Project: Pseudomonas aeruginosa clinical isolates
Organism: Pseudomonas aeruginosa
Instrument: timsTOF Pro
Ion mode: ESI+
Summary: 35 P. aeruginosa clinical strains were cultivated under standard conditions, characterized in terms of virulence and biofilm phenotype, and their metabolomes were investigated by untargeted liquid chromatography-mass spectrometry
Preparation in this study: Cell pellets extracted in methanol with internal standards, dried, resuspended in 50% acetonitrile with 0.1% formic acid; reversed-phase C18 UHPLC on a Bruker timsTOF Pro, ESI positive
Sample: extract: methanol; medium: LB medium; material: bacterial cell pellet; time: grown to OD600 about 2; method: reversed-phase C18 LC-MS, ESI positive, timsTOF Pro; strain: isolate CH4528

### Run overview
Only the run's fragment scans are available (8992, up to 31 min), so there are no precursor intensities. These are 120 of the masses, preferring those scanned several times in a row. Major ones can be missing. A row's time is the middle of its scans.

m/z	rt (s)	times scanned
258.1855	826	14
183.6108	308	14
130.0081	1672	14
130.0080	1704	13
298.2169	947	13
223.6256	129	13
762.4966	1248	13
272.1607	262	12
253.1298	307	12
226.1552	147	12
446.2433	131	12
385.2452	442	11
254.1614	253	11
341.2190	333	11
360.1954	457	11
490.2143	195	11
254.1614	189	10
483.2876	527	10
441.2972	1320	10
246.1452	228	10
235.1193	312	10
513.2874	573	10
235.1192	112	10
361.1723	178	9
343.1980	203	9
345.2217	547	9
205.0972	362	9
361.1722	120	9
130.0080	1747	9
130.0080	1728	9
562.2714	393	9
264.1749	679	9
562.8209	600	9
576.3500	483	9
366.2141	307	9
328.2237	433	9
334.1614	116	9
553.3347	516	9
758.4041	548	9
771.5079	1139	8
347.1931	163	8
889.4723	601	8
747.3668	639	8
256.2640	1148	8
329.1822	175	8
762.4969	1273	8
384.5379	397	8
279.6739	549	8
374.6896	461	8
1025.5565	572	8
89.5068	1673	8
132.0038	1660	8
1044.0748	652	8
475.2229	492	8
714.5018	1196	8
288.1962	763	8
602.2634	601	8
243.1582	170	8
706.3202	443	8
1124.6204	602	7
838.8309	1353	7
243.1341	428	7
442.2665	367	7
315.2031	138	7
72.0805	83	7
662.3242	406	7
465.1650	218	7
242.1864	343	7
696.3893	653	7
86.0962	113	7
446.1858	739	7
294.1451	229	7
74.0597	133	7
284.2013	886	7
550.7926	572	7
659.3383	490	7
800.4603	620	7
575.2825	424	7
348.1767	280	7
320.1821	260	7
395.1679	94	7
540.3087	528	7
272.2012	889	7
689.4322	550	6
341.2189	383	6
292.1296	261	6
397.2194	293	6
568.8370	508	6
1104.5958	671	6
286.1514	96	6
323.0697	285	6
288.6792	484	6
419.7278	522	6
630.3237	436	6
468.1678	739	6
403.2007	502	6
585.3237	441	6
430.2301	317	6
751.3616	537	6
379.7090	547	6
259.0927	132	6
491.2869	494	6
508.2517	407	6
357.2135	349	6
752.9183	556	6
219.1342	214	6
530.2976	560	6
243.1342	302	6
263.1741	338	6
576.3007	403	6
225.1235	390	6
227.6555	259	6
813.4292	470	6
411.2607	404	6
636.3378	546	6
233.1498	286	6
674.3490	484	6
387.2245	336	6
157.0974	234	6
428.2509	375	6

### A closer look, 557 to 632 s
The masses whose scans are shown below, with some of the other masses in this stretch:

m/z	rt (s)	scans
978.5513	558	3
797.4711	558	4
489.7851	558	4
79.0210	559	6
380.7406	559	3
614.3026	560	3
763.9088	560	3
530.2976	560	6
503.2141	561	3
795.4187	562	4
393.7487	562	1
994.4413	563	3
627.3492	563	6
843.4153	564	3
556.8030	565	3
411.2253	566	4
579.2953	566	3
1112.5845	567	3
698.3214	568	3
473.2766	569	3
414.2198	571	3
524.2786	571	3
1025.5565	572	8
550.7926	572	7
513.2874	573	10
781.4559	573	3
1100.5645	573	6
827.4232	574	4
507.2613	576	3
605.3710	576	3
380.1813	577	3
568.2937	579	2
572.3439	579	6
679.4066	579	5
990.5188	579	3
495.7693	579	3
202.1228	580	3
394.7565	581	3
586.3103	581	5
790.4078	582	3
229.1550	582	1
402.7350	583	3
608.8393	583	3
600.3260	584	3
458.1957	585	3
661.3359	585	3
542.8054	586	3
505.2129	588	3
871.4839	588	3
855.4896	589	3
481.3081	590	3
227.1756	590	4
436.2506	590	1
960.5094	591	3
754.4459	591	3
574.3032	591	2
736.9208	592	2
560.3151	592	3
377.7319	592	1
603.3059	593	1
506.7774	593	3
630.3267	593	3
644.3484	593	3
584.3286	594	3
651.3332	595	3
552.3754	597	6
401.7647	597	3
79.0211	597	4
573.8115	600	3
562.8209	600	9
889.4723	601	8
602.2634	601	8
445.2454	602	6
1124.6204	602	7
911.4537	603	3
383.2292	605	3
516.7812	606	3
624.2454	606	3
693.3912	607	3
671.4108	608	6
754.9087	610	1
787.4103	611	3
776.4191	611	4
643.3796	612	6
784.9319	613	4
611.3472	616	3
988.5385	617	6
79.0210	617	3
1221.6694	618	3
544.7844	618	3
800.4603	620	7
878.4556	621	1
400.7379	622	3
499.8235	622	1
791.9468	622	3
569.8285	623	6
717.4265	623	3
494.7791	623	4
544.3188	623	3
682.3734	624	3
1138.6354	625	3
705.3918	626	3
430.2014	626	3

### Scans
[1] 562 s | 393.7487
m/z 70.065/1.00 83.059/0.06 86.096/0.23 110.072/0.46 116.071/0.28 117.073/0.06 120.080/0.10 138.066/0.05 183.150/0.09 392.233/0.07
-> By mass alone: 116.071 C5H10NO2+, 86.096 C5H12N+, 70.065 C4H8N+. Often a marker: 86.096 (leucine or isoleucine immonium), 70.065 (proline immonium); isomers are possible.

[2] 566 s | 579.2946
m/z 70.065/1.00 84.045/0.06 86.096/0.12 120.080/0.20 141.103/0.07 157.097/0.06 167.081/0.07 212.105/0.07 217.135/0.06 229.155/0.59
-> By mass alone: 167.081 C8H11N2O2+, 120.080 C8H10N+, 86.096 C5H12N+, 84.045 C4H6NO+, 70.065 C4H8N+. Often a marker: 120.080 (phenylalanine immonium), 70.065 (proline immonium); isomers are possible.

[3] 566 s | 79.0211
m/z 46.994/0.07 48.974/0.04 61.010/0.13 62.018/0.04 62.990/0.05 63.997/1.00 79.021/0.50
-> Likely Dimethyl sulfoxide, C[S+](C)[O-] (C2H6OS, [M+H]+).
Candidates for C2H6OS [M+H]+, with the chance of each:
- Dimethyl sulfoxide, C[S+](C)[O-], p=0.78
- something else, p=0.22
Peaks:
- 46.994 CH3S+ (CH4O lost)
- 48.974 HOS+ (C2H6 lost)
- 61.010 C2H5S+ (H2O lost)
- 62.990 CH3OS+ (CH4 lost)
- 79.021 C2H7OS+ precursor

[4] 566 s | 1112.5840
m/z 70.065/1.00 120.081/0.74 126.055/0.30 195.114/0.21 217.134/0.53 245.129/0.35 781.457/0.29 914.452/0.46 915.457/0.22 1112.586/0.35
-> By mass alone: 126.055 C6H8NO2+, 120.081 C8H10N+, 70.065 C4H8N+. Often a marker: 120.081 (phenylalanine immonium), 70.065 (proline immonium); isomers are possible.

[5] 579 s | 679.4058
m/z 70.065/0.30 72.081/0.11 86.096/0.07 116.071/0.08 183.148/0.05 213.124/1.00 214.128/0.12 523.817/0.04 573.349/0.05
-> By mass alone: 116.071 C5H10NO2+, 86.096 C5H12N+, 72.081 C4H10N+, 70.065 C4H8N+. Often a marker: 70.065 (proline immonium); isomers are possible.

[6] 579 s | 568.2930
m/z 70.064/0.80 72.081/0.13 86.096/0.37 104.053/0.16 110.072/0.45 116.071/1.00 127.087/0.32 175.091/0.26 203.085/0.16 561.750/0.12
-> Best ion formula, uncertain: C25H42N7O6S+. This spectrum alone may not be enough to confirm it.
Peaks:
- 70.064 C4H8N+
- 72.081 C4H10N+
- 86.096 C5H12N+
- 104.053 C4H10NS+
- 110.072 C5H8N3+
- 116.071 C5H10NO2+
- 127.087 C6H11N2O+
- 175.091 C7H15N2OS+
- 203.085 C8H15N2O2S+

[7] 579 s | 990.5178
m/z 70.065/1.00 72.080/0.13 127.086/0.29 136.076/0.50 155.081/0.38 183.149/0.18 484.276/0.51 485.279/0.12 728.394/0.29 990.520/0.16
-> By mass alone: 136.076 C8H10NO+, 127.086 C6H11N2O+, 72.080 C4H10N+, 70.065 C4H8N+. Often a marker: 136.076 (tyrosine immonium), 70.065 (proline immonium); isomers are possible.

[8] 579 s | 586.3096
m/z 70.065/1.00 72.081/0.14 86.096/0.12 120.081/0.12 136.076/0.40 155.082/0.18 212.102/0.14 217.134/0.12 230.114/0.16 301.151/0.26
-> By mass alone: 136.076 C8H10NO+, 120.081 C8H10N+, 86.096 C5H12N+, 72.081 C4H10N+, 70.065 C4H8N+. Often a marker: 136.076 (tyrosine immonium), 70.065 (proline immonium); isomers are possible.

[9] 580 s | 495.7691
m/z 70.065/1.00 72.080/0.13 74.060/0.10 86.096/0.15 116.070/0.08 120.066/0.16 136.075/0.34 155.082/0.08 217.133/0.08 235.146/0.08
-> By mass alone: 155.082 C7H11N2O2+, 120.066 C4H10NO3+, 74.060 C3H8NO+, 70.065 C4H8N+. Often a marker: 70.065 (proline immonium); isomers are possible.

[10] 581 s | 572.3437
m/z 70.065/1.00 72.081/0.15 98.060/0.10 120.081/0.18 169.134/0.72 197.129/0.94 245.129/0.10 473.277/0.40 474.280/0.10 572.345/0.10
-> [M+H]+ of C30H45N5O6; a weak lead is CC(C)CC(NC(=O)C(Cc1ccccc1)NC(=O)C1CCCN1C(=O)C1CCCN1C(=O)C(N)C(C)C)C(=O)O or something close to it. Likely class: Polypeptides.
Peaks:
- 70.065 C4H8N+
- 72.081 C4H10N+
- 98.060 C5H8NO+
- 120.081 C8H10N+
- 169.134 C9H17N2O+
- 197.129 C10H17N2O2+
- 245.129 C14H17N2O2+
- 473.277 C25H37N4O5+ (C5H9NO lost)
- 572.345 C30H46N5O6+ precursor

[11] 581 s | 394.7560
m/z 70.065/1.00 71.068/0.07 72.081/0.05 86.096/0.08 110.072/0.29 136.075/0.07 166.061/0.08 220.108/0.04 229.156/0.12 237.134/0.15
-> By mass alone: 86.096 C5H12N+, 70.065 C4H8N+. Often a marker: 70.065 (proline immonium); isomers are possible.

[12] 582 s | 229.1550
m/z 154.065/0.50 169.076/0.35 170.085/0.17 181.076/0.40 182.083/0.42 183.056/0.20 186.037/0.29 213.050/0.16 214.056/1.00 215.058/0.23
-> Not annotated.

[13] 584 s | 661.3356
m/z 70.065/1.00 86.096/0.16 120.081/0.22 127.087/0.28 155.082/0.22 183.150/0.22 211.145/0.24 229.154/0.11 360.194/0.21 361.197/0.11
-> Best ion formula, uncertain: C32H49N6O7S+.
Peaks:
- 70.065 C4H8N+
- 86.096 C5H12N+
- 120.081 C8H10N+
- 127.087 C6H11N2O+
- 155.082 C7H11N2O2+
- 183.150 C10H19N2O+
- 211.145 C11H19N2O2+
- 361.197 C16H29N2O7+

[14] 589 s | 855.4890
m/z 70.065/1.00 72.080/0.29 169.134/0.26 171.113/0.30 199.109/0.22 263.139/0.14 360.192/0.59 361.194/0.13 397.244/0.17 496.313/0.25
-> By mass alone: 171.113 C8H15N2O2+, 169.134 C9H17N2O+, 72.080 C4H10N+, 70.065 C4H8N+. Often a marker: 70.065 (proline immonium); isomers are possible.

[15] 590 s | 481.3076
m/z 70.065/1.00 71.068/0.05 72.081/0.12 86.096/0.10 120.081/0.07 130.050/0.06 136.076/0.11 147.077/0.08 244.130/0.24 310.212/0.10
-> By mass alone: 147.077 C5H11N2O3+, 136.076 C8H10NO+, 130.050 C5H8NO3+, 120.081 C8H10N+, 86.096 C5H12N+, 72.081 C4H10N+, 70.065 C4H8N+. Often a marker: 70.065 (proline immonium); isomers are possible.

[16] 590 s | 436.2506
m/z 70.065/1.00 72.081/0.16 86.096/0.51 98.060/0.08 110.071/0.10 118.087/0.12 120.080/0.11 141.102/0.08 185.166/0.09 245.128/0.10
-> By mass alone: 141.102 C7H13N2O+, 118.087 C5H12NO2+, 110.071 C5H8N3+, 98.060 C5H8NO+, 86.096 C5H12N+, 72.081 C4H10N+, 70.065 C4H8N+. Often a marker: 70.065 (proline immonium); isomers are possible.

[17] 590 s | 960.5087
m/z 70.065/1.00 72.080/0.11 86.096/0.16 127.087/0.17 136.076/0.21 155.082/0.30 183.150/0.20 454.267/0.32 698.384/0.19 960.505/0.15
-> By mass alone: 155.082 C7H11N2O2+, 136.076 C8H10NO+, 127.087 C6H11N2O+, 70.065 C4H8N+. Often a marker: 136.076 (tyrosine immonium), 70.065 (proline immonium); isomers are possible.

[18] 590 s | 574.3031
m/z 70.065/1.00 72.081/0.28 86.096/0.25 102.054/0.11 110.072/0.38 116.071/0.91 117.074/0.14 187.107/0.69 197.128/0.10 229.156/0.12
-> By mass alone: 116.071 C5H10NO2+, 110.072 C5H8N3+, 86.096 C5H12N+, 72.081 C4H10N+, 70.065 C4H8N+. Often a marker: 110.072 (histidine immonium), 86.096 (leucine or isoleucine immonium), 70.065 (proline immonium); isomers are possible.

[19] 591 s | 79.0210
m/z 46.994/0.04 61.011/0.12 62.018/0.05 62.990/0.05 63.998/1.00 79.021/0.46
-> Likely Dimethyl sulfoxide, C[S+](C)[O-] (C2H6OS, [M+H]+).
Candidates for C2H6OS [M+H]+, with the chance of each:
- Dimethyl sulfoxide, C[S+](C)[O-], p=0.78
- something else, p=0.22
Peaks:
- 46.994 CH3S+ (CH4O lost)
- 61.011 C2H5S+ (H2O lost)
- 62.990 CH3OS+ (CH4 lost)
- 79.021 C2H7OS+ precursor

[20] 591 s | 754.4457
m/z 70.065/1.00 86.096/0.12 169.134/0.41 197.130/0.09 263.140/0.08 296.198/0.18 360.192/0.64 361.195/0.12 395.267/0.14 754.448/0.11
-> By mass alone: 169.134 C9H17N2O+, 86.096 C5H12N+, 70.065 C4H8N+. Often a marker: 70.065 (proline immonium); isomers are possible. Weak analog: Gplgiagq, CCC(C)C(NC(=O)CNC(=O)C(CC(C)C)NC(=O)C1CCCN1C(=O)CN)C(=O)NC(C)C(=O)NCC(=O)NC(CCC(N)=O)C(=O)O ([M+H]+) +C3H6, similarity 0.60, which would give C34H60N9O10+.

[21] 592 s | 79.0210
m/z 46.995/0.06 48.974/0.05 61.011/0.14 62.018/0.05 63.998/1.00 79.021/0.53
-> Likely Dimethyl sulfoxide, C[S+](C)[O-] (C2H6OS, [M+H]+).
Candidates for C2H6OS [M+H]+, with the chance of each:
- Dimethyl sulfoxide, C[S+](C)[O-], p=0.78
- something else, p=0.22
Peaks:
- 46.995 CH3S+ (CH4O lost)
- 48.974 HOS+ (C2H6 lost)
- 61.011 C2H5S+ (H2O lost)
- 79.021 C2H7OS+ precursor

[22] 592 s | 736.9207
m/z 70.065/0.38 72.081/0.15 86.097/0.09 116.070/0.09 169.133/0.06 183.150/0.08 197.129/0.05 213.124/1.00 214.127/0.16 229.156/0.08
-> By mass alone: 72.081 C4H10N+, 70.065 C4H8N+. Often a marker: 70.065 (proline immonium); isomers are possible.

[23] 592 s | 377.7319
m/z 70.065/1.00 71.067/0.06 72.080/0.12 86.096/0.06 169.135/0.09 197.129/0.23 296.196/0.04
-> By mass alone: 86.096 C5H12N+, 70.065 C4H8N+. Often a marker: 70.065 (proline immonium); isomers are possible.

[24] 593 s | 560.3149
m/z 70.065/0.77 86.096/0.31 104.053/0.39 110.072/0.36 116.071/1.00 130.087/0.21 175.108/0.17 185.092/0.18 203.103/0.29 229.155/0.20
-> By mass alone: 116.071 C5H10NO2+, 110.072 C5H8N3+, 86.096 C5H12N+, 70.065 C4H8N+. Often a marker: 110.072 (histidine immonium), 86.096 (leucine or isoleucine immonium), 70.065 (proline immonium); isomers are possible. Tentative formulas, best first: C30H46N3O5S+, score 0.08.

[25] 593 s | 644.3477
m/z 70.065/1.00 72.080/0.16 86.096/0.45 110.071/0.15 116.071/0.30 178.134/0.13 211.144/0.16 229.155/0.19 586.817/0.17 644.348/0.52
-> By mass alone: 116.071 C5H10NO2+, 110.071 C5H8N3+, 86.096 C5H12N+, 70.065 C4H8N+. Often a marker: 110.071 (histidine immonium), 86.096 (leucine or isoleucine immonium), 70.065 (proline immonium); isomers are possible.

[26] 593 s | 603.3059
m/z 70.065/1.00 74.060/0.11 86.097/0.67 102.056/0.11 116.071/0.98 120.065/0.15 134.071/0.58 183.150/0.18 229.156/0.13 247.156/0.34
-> By mass alone: 134.071 C7H8N3+, 116.071 C5H10NO2+, 86.097 C5H12N+, 74.060 C3H8NO+. Often a marker: 86.097 (leucine or isoleucine immonium); isomers are possible.

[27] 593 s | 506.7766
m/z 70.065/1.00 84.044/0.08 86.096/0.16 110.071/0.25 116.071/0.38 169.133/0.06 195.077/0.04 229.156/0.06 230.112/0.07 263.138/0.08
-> By mass alone: 116.071 C5H10NO2+, 110.071 C5H8N3+, 84.044 C4H6NO+, 70.065 C4H8N+. Often a marker: 110.071 (histidine immonium), 70.065 (proline immonium); isomers are possible.

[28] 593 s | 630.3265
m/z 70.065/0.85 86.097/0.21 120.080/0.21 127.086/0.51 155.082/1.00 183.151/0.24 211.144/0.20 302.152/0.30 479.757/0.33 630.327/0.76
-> Best ion formula, uncertain: C30H44N7O8+. This spectrum alone may not be enough to confirm it.
Candidates for C30H43N7O8 [M+H]+, with the chance of each:
- NCCCCC(NC(=O)C1CCC(=O)N1)C(=O)NC(Cc1ccccc1)C(=O)N1CCCC1C(=O)NC(CCC(N)=O)C(=O)O (in silico), p=0.11
- something else, p=0.89
Peaks:
- 70.065 C4H8N+
- 86.097 C5H12N+
- 120.080 C8H10N+
- 127.086 C6H11N2O+
- 155.082 C7H11N2O2+
- 211.144 C11H19N2O2+
- 302.152 C18H22O4+•
- 630.327 C30H44N7O8+ precursor

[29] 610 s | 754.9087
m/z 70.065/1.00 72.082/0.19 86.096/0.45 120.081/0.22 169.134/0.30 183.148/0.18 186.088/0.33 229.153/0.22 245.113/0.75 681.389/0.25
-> By mass alone: 169.134 C9H17N2O+, 120.081 C8H10N+, 70.065 C4H8N+. Often a marker: 120.081 (phenylalanine immonium), 70.065 (proline immonium); isomers are possible.

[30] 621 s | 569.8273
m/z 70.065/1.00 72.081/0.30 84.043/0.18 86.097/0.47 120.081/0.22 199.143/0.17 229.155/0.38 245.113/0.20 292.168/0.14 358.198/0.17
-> By mass alone: 120.081 C8H10N+, 86.097 C5H12N+, 72.081 C4H10N+, 70.065 C4H8N+. Often a marker: 120.081 (phenylalanine immonium), 86.097 (leucine or isoleucine immonium), 70.065 (proline immonium); isomers are possible.

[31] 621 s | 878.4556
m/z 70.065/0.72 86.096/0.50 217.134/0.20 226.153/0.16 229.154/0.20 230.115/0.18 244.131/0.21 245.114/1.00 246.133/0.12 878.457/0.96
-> Best ion formula, uncertain: C47H60N9O8+.
Peaks:
- 70.065 C4H8N+
- 86.096 C5H12N+
- 217.134 C13H17N2O+
- 230.115 C10H12N7+
- 244.131 C11H14N7+
- 246.133 C11H20NO5+
- 878.457 C47H60N9O8+ precursor

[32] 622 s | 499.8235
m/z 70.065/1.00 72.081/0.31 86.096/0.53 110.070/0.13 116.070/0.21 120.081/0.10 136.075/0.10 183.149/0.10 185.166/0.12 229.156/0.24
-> By mass alone: 120.081 C8H10N+, 116.070 C5H10NO2+, 86.096 C5H12N+, 72.081 C4H10N+, 70.065 C4H8N+. Often a marker: 86.096 (leucine or isoleucine immonium), 70.065 (proline immonium); isomers are possible.

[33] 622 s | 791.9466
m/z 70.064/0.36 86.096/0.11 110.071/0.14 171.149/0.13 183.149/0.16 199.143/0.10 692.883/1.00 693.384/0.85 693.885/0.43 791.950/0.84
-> By mass alone: 171.149 C9H19N2O+, 110.071 C5H8N3+, 86.096 C5H12N+.

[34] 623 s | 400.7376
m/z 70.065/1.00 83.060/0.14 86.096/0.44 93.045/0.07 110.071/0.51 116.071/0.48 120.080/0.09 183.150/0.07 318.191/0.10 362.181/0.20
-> By mass alone: 116.071 C5H10NO2+, 110.071 C5H8N3+, 93.045 C5H5N2+, 86.096 C5H12N+, 83.060 C4H7N2+, 70.065 C4H8N+. Often a marker: 110.071 (histidine immonium), 86.096 (leucine or isoleucine immonium), 70.065 (proline immonium); isomers are possible.

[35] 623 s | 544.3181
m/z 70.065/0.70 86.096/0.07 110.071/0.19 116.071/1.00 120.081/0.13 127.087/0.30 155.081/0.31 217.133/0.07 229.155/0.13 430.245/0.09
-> By mass alone: 155.081 C7H11N2O2+, 127.087 C6H11N2O+, 120.081 C8H10N+, 116.071 C5H10NO2+, 110.071 C5H8N3+, 86.096 C5H12N+, 70.065 C4H8N+. Often a marker: 110.071 (histidine immonium), 70.065 (proline immonium); isomers are possible. Tentative formulas, best first: C33H42N3O4+, score 0.08.

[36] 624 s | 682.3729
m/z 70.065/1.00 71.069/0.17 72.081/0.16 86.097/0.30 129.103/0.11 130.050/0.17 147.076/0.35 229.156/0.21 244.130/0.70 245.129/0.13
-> By mass alone: 130.050 C5H8NO3+, 129.103 C6H13N2O+, 86.097 C5H12N+, 72.081 C4H10N+, 70.065 C4H8N+. Often a marker: 86.097 (leucine or isoleucine immonium), 70.065 (proline immonium); isomers are possible.

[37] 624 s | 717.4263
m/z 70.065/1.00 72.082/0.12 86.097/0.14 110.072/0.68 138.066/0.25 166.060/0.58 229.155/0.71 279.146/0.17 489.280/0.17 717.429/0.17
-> Ion C35H57N8O8+, likely [M+H]+ of C35H56N8O8; structure open.
Peaks:
- 70.065 C4H8N+
- 72.082 C4H10N+
- 86.097 C5H12N+
- 110.072 C5H8N3+
- 138.066 C6H8N3O+
- 229.155 C11H21N2O3+
- 279.146 C13H19N4O3+
- 717.429 C35H57N8O8+ precursor

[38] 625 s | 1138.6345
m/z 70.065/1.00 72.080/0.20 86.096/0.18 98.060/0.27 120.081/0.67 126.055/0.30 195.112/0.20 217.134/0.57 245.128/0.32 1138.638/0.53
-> By mass alone: 126.055 C6H8NO2+, 120.081 C8H10N+, 86.096 C5H12N+, 70.065 C4H8N+. Often a marker: 120.081 (phenylalanine immonium), 86.096 (leucine or isoleucine immonium), 70.065 (proline immonium); isomers are possible.

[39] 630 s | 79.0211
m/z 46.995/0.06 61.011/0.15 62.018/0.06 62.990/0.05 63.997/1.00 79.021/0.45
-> Likely Dimethyl sulfoxide, C[S+](C)[O-] (C2H6OS, [M+H]+).
Candidates for C2H6OS [M+H]+, with the chance of each:
- Dimethyl sulfoxide, C[S+](C)[O-], p=0.78
- something else, p=0.22
Peaks:
- 46.995 CH3S+ (CH4O lost)
- 61.011 C2H5S+ (H2O lost)
- 62.990 CH3OS+ (CH4 lost)
- 79.021 C2H7OS+ precursor

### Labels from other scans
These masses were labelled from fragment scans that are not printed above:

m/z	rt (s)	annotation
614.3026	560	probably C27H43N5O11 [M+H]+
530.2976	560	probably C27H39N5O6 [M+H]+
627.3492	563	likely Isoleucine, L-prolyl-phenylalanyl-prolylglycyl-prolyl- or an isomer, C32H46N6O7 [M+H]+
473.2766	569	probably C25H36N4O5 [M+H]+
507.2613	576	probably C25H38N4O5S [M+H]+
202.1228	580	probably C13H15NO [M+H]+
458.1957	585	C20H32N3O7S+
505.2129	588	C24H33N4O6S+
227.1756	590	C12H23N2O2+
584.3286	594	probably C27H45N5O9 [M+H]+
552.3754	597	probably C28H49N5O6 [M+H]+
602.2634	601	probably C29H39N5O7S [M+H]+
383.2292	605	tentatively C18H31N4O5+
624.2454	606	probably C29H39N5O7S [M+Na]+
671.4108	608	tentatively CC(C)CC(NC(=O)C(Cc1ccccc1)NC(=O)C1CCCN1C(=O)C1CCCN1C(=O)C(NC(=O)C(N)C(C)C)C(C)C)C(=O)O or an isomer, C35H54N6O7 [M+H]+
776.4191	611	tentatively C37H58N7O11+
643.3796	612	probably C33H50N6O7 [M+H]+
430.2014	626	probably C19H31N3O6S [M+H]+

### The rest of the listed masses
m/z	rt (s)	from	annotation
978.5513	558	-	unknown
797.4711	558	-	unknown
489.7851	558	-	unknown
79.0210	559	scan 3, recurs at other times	likely Dimethyl sulfoxide, C2H6OS [M+H]+, usually a lab contaminant (perhaps background, or a peak's tail)
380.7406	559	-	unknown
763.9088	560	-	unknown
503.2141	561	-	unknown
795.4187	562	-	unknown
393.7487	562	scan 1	unknown
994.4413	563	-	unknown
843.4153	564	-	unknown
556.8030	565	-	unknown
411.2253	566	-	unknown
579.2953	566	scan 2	unknown
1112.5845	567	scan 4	unknown
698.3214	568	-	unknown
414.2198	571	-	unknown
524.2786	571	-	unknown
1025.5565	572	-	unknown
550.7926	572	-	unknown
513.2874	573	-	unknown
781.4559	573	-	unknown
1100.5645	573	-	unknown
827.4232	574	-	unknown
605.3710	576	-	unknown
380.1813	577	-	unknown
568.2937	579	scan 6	tentatively C25H42N7O6S+
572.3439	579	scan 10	tentatively CC(C)CC(NC(=O)C(Cc1ccccc1)NC(=O)C1CCCN1C(=O)C1CCCN1C(=O)C(N)C(C)C)C(=O)O or an isomer, C30H45N5O6 [M+H]+
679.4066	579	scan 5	unknown
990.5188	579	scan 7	unknown
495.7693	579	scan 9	unknown
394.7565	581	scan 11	unknown
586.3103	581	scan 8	unknown
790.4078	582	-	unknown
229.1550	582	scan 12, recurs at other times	unknown (perhaps background, or a peak's tail)
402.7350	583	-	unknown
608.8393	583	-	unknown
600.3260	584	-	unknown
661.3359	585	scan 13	tentatively C32H49N6O7S+
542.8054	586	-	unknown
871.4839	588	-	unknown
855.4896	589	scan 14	unknown
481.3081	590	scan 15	unknown
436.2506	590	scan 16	unknown
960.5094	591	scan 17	unknown
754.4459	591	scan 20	unknown
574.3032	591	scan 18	unknown
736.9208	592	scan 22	unknown
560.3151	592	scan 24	unknown
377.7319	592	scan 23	unknown
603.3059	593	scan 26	unknown
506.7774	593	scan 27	unknown
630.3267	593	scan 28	tentatively C30H44N7O8+
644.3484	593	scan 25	unknown
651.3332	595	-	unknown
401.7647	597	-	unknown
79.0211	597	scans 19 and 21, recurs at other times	likely Dimethyl sulfoxide, C2H6OS [M+H]+, usually a lab contaminant (perhaps background, or a peak's tail)
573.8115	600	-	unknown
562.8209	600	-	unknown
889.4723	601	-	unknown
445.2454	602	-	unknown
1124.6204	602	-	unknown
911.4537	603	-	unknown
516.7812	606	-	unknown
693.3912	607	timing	probably [M+Na]+ of the molecule that gives 671.4108 (C35H54N6O7)
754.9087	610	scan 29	unknown
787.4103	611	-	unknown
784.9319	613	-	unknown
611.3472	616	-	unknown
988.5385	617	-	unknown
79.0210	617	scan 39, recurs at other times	likely Dimethyl sulfoxide, C2H6OS [M+H]+, usually a lab contaminant (perhaps background, or a peak's tail)
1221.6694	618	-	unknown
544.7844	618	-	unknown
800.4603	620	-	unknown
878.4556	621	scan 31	tentatively C47H60N9O8+
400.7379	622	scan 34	unknown
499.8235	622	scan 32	unknown
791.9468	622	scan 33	unknown
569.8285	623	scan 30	unknown
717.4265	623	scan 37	probably C35H56N8O8 [M+H]+
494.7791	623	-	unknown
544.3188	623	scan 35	unknown
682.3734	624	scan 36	unknown
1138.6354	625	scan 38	unknown
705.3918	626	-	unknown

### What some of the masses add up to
- At 608 s, 2 masses probably come from one molecule, tentatively CC(C)CC(NC(=O)C(Cc1ccccc1)NC(=O)C1CCCN1C(=O)C1CCCN1C(=O)C(NC(=O)C(N)C(C)C)C(C)C)C(=O)O or an isomer (C35H54N6O7): 671.4108 [M+H]+ and 693.3912 [M+Na]+.